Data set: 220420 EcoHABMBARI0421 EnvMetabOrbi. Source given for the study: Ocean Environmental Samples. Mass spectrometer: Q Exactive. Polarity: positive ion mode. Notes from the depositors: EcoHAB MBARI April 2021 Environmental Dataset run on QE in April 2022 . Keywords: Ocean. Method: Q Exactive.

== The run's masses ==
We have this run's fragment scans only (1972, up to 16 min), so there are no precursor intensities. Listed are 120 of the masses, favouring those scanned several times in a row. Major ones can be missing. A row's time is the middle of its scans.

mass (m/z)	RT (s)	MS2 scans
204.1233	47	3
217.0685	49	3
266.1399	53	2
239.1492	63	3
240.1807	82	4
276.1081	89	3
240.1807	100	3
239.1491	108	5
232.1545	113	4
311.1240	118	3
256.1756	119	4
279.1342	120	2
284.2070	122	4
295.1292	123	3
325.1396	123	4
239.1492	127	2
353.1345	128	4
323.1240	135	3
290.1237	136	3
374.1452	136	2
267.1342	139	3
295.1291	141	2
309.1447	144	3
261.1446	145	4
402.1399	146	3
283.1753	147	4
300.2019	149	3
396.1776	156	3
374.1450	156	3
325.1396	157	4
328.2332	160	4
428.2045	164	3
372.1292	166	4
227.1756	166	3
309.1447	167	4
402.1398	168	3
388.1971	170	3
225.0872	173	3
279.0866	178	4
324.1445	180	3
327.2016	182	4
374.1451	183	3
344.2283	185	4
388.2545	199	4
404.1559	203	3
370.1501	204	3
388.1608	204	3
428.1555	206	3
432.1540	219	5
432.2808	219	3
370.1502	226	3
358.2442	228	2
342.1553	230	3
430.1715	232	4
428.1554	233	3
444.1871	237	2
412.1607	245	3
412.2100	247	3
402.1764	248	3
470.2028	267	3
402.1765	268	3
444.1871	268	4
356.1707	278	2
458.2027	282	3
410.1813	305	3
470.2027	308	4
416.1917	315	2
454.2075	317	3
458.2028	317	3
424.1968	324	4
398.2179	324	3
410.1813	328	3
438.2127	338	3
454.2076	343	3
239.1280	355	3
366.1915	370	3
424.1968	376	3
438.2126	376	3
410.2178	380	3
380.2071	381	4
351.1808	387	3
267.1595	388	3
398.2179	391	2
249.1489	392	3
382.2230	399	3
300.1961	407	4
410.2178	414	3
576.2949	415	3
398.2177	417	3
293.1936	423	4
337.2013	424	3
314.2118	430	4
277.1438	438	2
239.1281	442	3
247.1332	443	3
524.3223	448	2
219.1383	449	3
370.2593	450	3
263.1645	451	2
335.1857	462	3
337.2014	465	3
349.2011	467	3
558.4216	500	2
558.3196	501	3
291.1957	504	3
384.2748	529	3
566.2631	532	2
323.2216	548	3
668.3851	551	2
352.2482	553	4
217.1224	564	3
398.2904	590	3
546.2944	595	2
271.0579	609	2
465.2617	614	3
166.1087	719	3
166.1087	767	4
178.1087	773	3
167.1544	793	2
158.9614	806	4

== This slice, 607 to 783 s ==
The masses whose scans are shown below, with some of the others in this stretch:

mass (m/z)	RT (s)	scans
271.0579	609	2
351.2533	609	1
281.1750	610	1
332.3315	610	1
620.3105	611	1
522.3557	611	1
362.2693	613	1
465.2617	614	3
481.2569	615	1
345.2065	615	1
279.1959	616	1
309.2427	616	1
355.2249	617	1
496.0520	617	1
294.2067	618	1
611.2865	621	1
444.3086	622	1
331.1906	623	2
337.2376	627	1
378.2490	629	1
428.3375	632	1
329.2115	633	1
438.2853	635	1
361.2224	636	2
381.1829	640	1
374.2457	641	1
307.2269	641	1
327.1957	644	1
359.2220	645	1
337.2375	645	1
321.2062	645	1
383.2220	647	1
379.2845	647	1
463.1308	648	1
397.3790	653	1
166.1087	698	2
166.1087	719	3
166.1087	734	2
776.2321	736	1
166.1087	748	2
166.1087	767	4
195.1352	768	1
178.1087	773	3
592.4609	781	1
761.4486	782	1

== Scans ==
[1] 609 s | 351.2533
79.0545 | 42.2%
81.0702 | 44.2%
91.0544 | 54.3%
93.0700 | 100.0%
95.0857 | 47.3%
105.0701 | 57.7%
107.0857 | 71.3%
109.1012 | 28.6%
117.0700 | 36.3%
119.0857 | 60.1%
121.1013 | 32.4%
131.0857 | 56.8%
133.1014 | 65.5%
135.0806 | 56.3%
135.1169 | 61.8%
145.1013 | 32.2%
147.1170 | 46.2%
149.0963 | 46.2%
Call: C21H35O4+; most likely C21H34O4 as [M+H]+. No structure assigned.
Peak formulas, by exact mass: m/z 79.0545 C6H7+; m/z 81.0702 C6H9+; m/z 91.0544 C7H7+; m/z 93.0700 C7H9+; m/z 95.0857 C7H11+; m/z 105.0701 C8H9+; m/z 107.0857 C8H11+; m/z 109.1012 C8H13+; m/z 117.0700 C9H9+; m/z 119.0857 C9H11+; m/z 121.1013 C9H13+; m/z 131.0857 C10H11+; m/z 133.1014 C10H13+; m/z 135.0806 C9H11O+; m/z 135.1169 C10H15+; m/z 145.1013 C11H13+; m/z 147.1170 C11H15+; m/z 149.0963 C10H13O+

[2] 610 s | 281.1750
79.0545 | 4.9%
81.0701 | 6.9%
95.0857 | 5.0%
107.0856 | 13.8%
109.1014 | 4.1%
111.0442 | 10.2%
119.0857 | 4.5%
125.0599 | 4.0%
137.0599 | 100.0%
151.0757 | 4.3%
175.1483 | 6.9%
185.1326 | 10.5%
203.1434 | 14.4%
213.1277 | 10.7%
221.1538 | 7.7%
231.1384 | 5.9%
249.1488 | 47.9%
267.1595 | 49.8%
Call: C16H25O4+; most likely C16H24O4 as [M+H]+. No structure assigned.
Peak formulas, by exact mass: m/z 79.0545 C6H7+; m/z 81.0701 C6H9+; m/z 95.0857 C7H11+; m/z 107.0856 C8H11+; m/z 109.1014 C8H13+; m/z 111.0442 C6H7O2+; m/z 119.0857 C9H11+; m/z 125.0599 C7H9O2+; m/z 137.0599 C8H9O2+; m/z 151.0757 C9H11O2+; m/z 175.1483 C13H19+; m/z 185.1326 C14H17+; m/z 203.1434 C14H19O+ (loss of C2H6O3); m/z 213.1277 C15H17O+; m/z 221.1538 C14H21O2+ (loss of C2H4O2); m/z 231.1384 C15H19O2+; m/z 249.1488 C15H21O3+ (loss of CH4O); m/z 267.1595 C15H23O4+ (loss of CH2)

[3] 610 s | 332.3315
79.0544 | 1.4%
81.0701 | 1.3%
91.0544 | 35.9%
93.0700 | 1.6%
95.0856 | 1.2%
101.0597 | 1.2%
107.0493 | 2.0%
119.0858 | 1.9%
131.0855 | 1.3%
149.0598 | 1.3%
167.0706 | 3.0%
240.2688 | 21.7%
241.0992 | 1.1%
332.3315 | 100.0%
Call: [M]+ of C23H42N: Benzyl-dimethyl-tetradecylammonium, CCCCCCCCCCCCCC[N+](C)(C)Cc1ccccc1, or an isomer much like it. Likely class: Benzene and substituted derivatives.
Peak formulas, by exact mass: m/z 91.0544 C7H7+; m/z 93.0700 C7H9+; m/z 119.0858 C9H11+; m/z 240.2688 C16H34N+ (loss of C7H8); m/z 332.3315 precursor

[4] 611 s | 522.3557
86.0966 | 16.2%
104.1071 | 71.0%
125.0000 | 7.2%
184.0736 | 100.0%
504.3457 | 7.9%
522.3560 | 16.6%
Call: Lipid: LPC 18:1 (C26H52NO7P, [M+H]+).
Peak formulas, by exact mass: m/z 86.0966 C5H12N+; m/z 104.1071 C5H14NO+; m/z 125.0000 C2H6O4P+; m/z 184.0736 C5H15NO4P+; m/z 504.3457 C26H51NO6P+ (loss of H2O); m/z 522.3560 precursor

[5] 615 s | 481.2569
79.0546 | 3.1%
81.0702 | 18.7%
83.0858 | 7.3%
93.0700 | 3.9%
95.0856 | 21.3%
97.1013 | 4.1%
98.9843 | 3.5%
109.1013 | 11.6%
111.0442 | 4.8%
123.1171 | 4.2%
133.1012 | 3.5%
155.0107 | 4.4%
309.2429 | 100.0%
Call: Lipid LPG 16:2 (C22H41O9P, [M+H]+); chains and positions are not fixed.
Peak formulas, by exact mass: m/z 81.0702 C6H9+; m/z 83.0858 C6H11+; m/z 95.0856 C7H11+; m/z 97.1013 C7H13+; m/z 109.1013 C8H13+; m/z 111.0442 C6H7O2+; m/z 123.1171 C9H15+; m/z 155.0107 C3H8O5P+; m/z 309.2429 C19H33O3+

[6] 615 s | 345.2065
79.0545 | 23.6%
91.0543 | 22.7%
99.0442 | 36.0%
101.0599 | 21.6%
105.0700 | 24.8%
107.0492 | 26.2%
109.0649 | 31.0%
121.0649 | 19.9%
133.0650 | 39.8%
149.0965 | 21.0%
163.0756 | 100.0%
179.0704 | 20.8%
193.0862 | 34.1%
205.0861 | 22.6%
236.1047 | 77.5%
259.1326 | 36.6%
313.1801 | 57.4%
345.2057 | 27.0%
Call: Ion formula C21H29O4+; adduct and structure open.
Peak formulas, by exact mass: m/z 79.0545 C6H7+; m/z 91.0543 C7H7+; m/z 99.0442 C5H7O2+; m/z 101.0599 C5H9O2+; m/z 105.0700 C8H9+; m/z 107.0492 C7H7O+; m/z 109.0649 C7H9O+; m/z 121.0649 C8H9O+; m/z 133.0650 C9H9O+; m/z 149.0965 C10H13O+; m/z 163.0756 C10H11O2+; m/z 179.0704 C10H11O3+; m/z 193.0862 C11H13O3+; m/z 205.0861 C12H13O3+; m/z 236.1047 C13H16O4+•; m/z 259.1326 C16H19O3+ (loss of C5H10O); m/z 313.1801 C20H25O3+ (loss of CH4O); m/z 345.2057 precursor

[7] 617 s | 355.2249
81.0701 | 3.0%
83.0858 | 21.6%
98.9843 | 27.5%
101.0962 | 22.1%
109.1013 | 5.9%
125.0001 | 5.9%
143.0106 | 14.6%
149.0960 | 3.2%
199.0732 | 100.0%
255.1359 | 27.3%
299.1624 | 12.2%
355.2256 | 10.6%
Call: C16H36O6P+; most likely C16H35O6P as [M+H]+. No structure assigned. Likely class: Organic phosphoric acids and derivatives.
Possible structures for C16H35O6P [M+H]+ (probability): 22% CCCCOCCOP(=O)(OCCCC)OCCOCCCC (in silico); 78% something else
Peak formulas, by exact mass: m/z 83.0858 C6H11+; m/z 98.9843 H4O4P+; m/z 101.0962 C6H13O+; m/z 109.1013 C8H13+; m/z 125.0001 C2H6O4P+; m/z 143.0106 C2H8O5P+; m/z 199.0732 C6H16O5P+; m/z 255.1359 C10H24O5P+; m/z 299.1624 C12H28O6P+ (loss of C4H8); m/z 355.2256 precursor

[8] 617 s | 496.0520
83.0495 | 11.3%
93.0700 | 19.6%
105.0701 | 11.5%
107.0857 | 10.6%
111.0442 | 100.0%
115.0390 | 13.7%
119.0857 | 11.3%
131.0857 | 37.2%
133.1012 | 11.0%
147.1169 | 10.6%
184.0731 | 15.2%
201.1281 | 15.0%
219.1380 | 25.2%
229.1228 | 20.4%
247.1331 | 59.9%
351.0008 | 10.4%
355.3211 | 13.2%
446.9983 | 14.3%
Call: Fragments with one fitting formula: 147.1169 C11H15+, 133.1012 C10H13+, 131.0857 C10H11+, 119.0857 C9H11+, 115.0390 C5H7O3+, 111.0442 C6H7O2+, 107.0857 C8H11+, 105.0701 C8H9+, 93.0700 C7H9+, 83.0495 C5H7O+. Tentative formulas, best first: C15H20N3O12P2+, score 0.11.

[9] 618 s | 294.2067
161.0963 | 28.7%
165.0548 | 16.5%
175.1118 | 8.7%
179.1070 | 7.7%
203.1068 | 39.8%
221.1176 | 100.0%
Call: Ion formula C17H28NO3+; adduct and structure open. Likely class: Benzene and substituted derivatives.
Peak formulas, by exact mass: m/z 161.0963 C11H13O+; m/z 165.0548 C9H9O3+; m/z 175.1118 C12H15O+; m/z 179.1070 C11H15O2+; m/z 221.1176 C13H17O3+ (loss of C4H11N)

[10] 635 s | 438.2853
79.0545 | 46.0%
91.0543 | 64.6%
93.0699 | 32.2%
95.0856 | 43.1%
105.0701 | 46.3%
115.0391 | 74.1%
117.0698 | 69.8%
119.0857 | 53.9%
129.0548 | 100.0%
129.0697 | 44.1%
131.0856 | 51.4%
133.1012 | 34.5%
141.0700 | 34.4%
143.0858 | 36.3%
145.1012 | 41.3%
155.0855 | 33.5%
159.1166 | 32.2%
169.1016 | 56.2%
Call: C24H40NO6+; most likely C24H36O6 as [M+NH4]+. No structure assigned.
Peak formulas, by exact mass: m/z 79.0545 C6H7+; m/z 91.0543 C7H7+; m/z 93.0699 C7H9+; m/z 95.0856 C7H11+; m/z 105.0701 C8H9+; m/z 115.0391 C5H7O3+; m/z 117.0698 C9H9+; m/z 119.0857 C9H11+; m/z 129.0548 C6H9O3+; m/z 129.0697 C10H9+; m/z 131.0856 C10H11+; m/z 133.1012 C10H13+; m/z 141.0700 C11H9+; m/z 143.0858 C11H11+; m/z 145.1012 C11H13+; m/z 155.0855 C12H11+; m/z 159.1166 C12H15+; m/z 169.1016 C13H13+

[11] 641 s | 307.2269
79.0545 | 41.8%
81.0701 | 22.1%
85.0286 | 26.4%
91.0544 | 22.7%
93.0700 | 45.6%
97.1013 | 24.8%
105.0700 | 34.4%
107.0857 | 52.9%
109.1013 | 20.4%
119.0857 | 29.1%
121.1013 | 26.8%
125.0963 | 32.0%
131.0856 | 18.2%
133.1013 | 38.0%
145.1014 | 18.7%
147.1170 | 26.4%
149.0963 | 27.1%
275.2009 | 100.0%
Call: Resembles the [M+H-2H2O]+ spectrum of FA 18:2;O3 (m/z 293.2111); the precursor differs by +CH2. (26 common, 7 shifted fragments) Ion formula C19H31O3+. Treat the relationship as a lead only.
Peak formulas, by exact mass: m/z 79.0545 C6H7+; m/z 81.0701 C6H9+; m/z 91.0544 C7H7+; m/z 93.0700 C7H9+; m/z 97.1013 C7H13+; m/z 105.0700 C8H9+; m/z 107.0857 C8H11+; m/z 109.1013 C8H13+; m/z 119.0857 C9H11+; m/z 121.1013 C9H13+; m/z 125.0963 C8H13O+; m/z 131.0856 C10H11+; m/z 133.1013 C10H13+; m/z 145.1014 C11H13+; m/z 147.1170 C11H15+; m/z 149.0963 C10H13O+; m/z 275.2009 C18H27O2+ (loss of CH4O)

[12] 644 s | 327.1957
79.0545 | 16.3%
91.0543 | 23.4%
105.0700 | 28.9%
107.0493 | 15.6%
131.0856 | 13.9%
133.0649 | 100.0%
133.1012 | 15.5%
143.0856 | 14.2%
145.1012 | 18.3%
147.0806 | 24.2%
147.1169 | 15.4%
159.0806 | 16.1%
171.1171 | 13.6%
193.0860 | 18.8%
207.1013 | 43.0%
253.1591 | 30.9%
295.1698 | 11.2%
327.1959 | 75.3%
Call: Ion formula C21H27O3+; adduct and structure open.
Peak formulas, by exact mass: m/z 79.0545 C6H7+; m/z 91.0543 C7H7+; m/z 105.0700 C8H9+; m/z 107.0493 C7H7O+; m/z 131.0856 C10H11+; m/z 133.0649 C9H9O+; m/z 133.1012 C10H13+; m/z 143.0856 C11H11+; m/z 145.1012 C11H13+; m/z 147.0806 C10H11O+; m/z 147.1169 C11H15+; m/z 159.0806 C11H11O+; m/z 171.1171 C13H15+; m/z 193.0860 C11H13O3+; m/z 207.1013 C12H15O3+; m/z 253.1591 C18H21O+ (loss of C3H6O2); m/z 295.1698 C20H23O2+ (loss of CH4O); m/z 327.1959 precursor

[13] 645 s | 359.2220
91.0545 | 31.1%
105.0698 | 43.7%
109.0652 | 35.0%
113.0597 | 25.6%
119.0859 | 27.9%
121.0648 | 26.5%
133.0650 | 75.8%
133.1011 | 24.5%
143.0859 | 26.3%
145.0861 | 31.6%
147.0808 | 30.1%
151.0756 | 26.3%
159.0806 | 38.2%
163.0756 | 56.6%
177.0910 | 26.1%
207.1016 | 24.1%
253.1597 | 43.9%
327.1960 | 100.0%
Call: Ion formula C22H31O4+; adduct and structure open.
Peak formulas, by exact mass: m/z 91.0545 C7H7+; m/z 105.0698 C8H9+; m/z 109.0652 C7H9O+; m/z 113.0597 C6H9O2+; m/z 119.0859 C9H11+; m/z 121.0648 C8H9O+; m/z 133.0650 C9H9O+; m/z 133.1011 C10H13+; m/z 143.0859 C11H11+; m/z 145.0861 C7H13O3+; m/z 147.0808 C10H11O+; m/z 151.0756 C9H11O2+; m/z 159.0806 C11H11O+; m/z 163.0756 C10H11O2+; m/z 177.0910 C11H13O2+; m/z 207.1016 C12H15O3+; m/z 253.1597 C18H21O+; m/z 327.1960 C21H27O3+ (loss of CH4O)

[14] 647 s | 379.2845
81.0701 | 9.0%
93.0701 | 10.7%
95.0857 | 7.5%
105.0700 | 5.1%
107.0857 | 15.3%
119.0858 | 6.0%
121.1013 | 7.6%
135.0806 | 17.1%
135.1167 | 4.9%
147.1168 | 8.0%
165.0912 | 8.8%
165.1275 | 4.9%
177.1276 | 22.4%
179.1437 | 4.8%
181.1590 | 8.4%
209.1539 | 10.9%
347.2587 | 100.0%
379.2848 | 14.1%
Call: Ion formula C23H39O4+; adduct and structure open.
Peak formulas, by exact mass: m/z 81.0701 C6H9+; m/z 93.0701 C7H9+; m/z 95.0857 C7H11+; m/z 105.0700 C8H9+; m/z 107.0857 C8H11+; m/z 119.0858 C9H11+; m/z 121.1013 C9H13+; m/z 135.0806 C9H11O+; m/z 135.1167 C10H15+; m/z 147.1168 C11H15+; m/z 165.0912 C10H13O2+; m/z 165.1275 C11H17O+; m/z 177.1276 C12H17O+; m/z 179.1437 C12H19O+; m/z 181.1590 C12H21O+; m/z 209.1539 C13H21O2+; m/z 347.2587 C22H35O3+ (loss of CH4O); m/z 379.2848 precursor

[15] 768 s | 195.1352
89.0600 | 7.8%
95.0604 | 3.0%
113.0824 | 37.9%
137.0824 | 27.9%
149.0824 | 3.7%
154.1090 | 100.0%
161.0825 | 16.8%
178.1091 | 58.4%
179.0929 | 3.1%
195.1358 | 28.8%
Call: Ion formula C8H15N6+; adduct and structure open.
Peak formulas, by exact mass: m/z 113.0824 C4H9N4+ (loss of C4H6N2); m/z 137.0824 C6H9N4+ (loss of C2H6N2); m/z 154.1090 C6H12N5+ (loss of C2H3N); m/z 178.1091 C8H12N5+ (loss of NH3); m/z 195.1358 precursor

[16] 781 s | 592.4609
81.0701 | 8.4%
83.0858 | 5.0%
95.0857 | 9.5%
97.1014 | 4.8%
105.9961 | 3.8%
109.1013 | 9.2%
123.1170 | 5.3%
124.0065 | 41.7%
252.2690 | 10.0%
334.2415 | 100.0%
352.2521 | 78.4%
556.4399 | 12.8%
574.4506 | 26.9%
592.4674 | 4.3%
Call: C32H66NO6S+; most likely C32H65NO6S as [M+H]+. No structure assigned. Likely class: Fatty Acyls.
Possible structures for C32H65NO6S [M+H]+ (probability): 23% CC(C)CCCCCCCCCCCC(O)C(CS(=O)(=O)O)NC(=O)C(O)CCCCCCCCCCC(C)C; 3% CCCCCCCCCCCCCCC(O)C(CS(=O)(=O)O)NC(=O)C(O)CCCCCCCCCCCCC; 74% something else
Peak formulas, by exact mass: m/z 81.0701 C6H9+; m/z 83.0858 C6H11+; m/z 95.0857 C7H11+; m/z 97.1014 C7H13+; m/z 109.1013 C8H13+; m/z 123.1170 C9H15+; m/z 124.0065 C2H6NO3S+; m/z 252.2690 C17H34N+; m/z 334.2415 C17H36NO3S+; m/z 352.2521 C17H38NO4S+; m/z 556.4399 C32H62NO4S+ (loss of 2 H2O); m/z 574.4506 C32H64NO5S+ (loss of H2O); m/z 592.4674 precursor

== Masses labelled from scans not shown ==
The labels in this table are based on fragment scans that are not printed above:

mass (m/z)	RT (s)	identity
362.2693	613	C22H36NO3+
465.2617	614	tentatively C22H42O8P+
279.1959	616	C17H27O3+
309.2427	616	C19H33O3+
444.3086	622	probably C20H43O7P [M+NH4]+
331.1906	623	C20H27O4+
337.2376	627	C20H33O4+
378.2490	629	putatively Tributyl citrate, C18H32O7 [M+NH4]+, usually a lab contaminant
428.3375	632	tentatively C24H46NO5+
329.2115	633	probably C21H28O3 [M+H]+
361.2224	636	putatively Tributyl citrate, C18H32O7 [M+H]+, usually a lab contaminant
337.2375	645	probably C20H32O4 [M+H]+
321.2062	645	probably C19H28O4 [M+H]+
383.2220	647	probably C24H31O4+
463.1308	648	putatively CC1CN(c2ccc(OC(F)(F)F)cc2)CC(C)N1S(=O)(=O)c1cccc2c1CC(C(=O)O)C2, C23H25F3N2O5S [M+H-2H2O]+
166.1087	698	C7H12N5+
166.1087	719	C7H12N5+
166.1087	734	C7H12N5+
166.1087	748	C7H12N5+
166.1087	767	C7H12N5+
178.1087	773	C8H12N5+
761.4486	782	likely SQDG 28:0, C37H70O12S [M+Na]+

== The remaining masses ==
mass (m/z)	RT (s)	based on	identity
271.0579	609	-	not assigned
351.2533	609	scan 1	probably C21H34O4 [M+H]+
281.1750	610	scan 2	probably C16H24O4 [M+H]+
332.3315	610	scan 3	Benzyl-dimethyl-tetradecylammonium or an isomer, C23H42N [M]+, usually a lab contaminant
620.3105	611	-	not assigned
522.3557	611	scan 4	LPC 18:1, C26H52NO7P [M+H]+
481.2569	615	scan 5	LPG 16:2, C22H41O9P [M+H]+
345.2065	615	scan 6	C21H29O4+
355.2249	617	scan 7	probably C16H35O6P [M+H]+
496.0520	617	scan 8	not assigned
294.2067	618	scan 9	C17H28NO3+
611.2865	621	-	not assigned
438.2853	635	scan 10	probably C24H36O6 [M+NH4]+
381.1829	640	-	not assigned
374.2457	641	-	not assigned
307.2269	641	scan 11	C19H31O3+
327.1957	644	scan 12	C21H27O3+
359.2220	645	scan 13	C22H31O4+
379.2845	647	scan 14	C23H39O4+
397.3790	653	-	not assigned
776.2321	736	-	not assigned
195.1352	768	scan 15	C8H15N6+
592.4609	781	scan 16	probably C32H65NO6S [M+H]+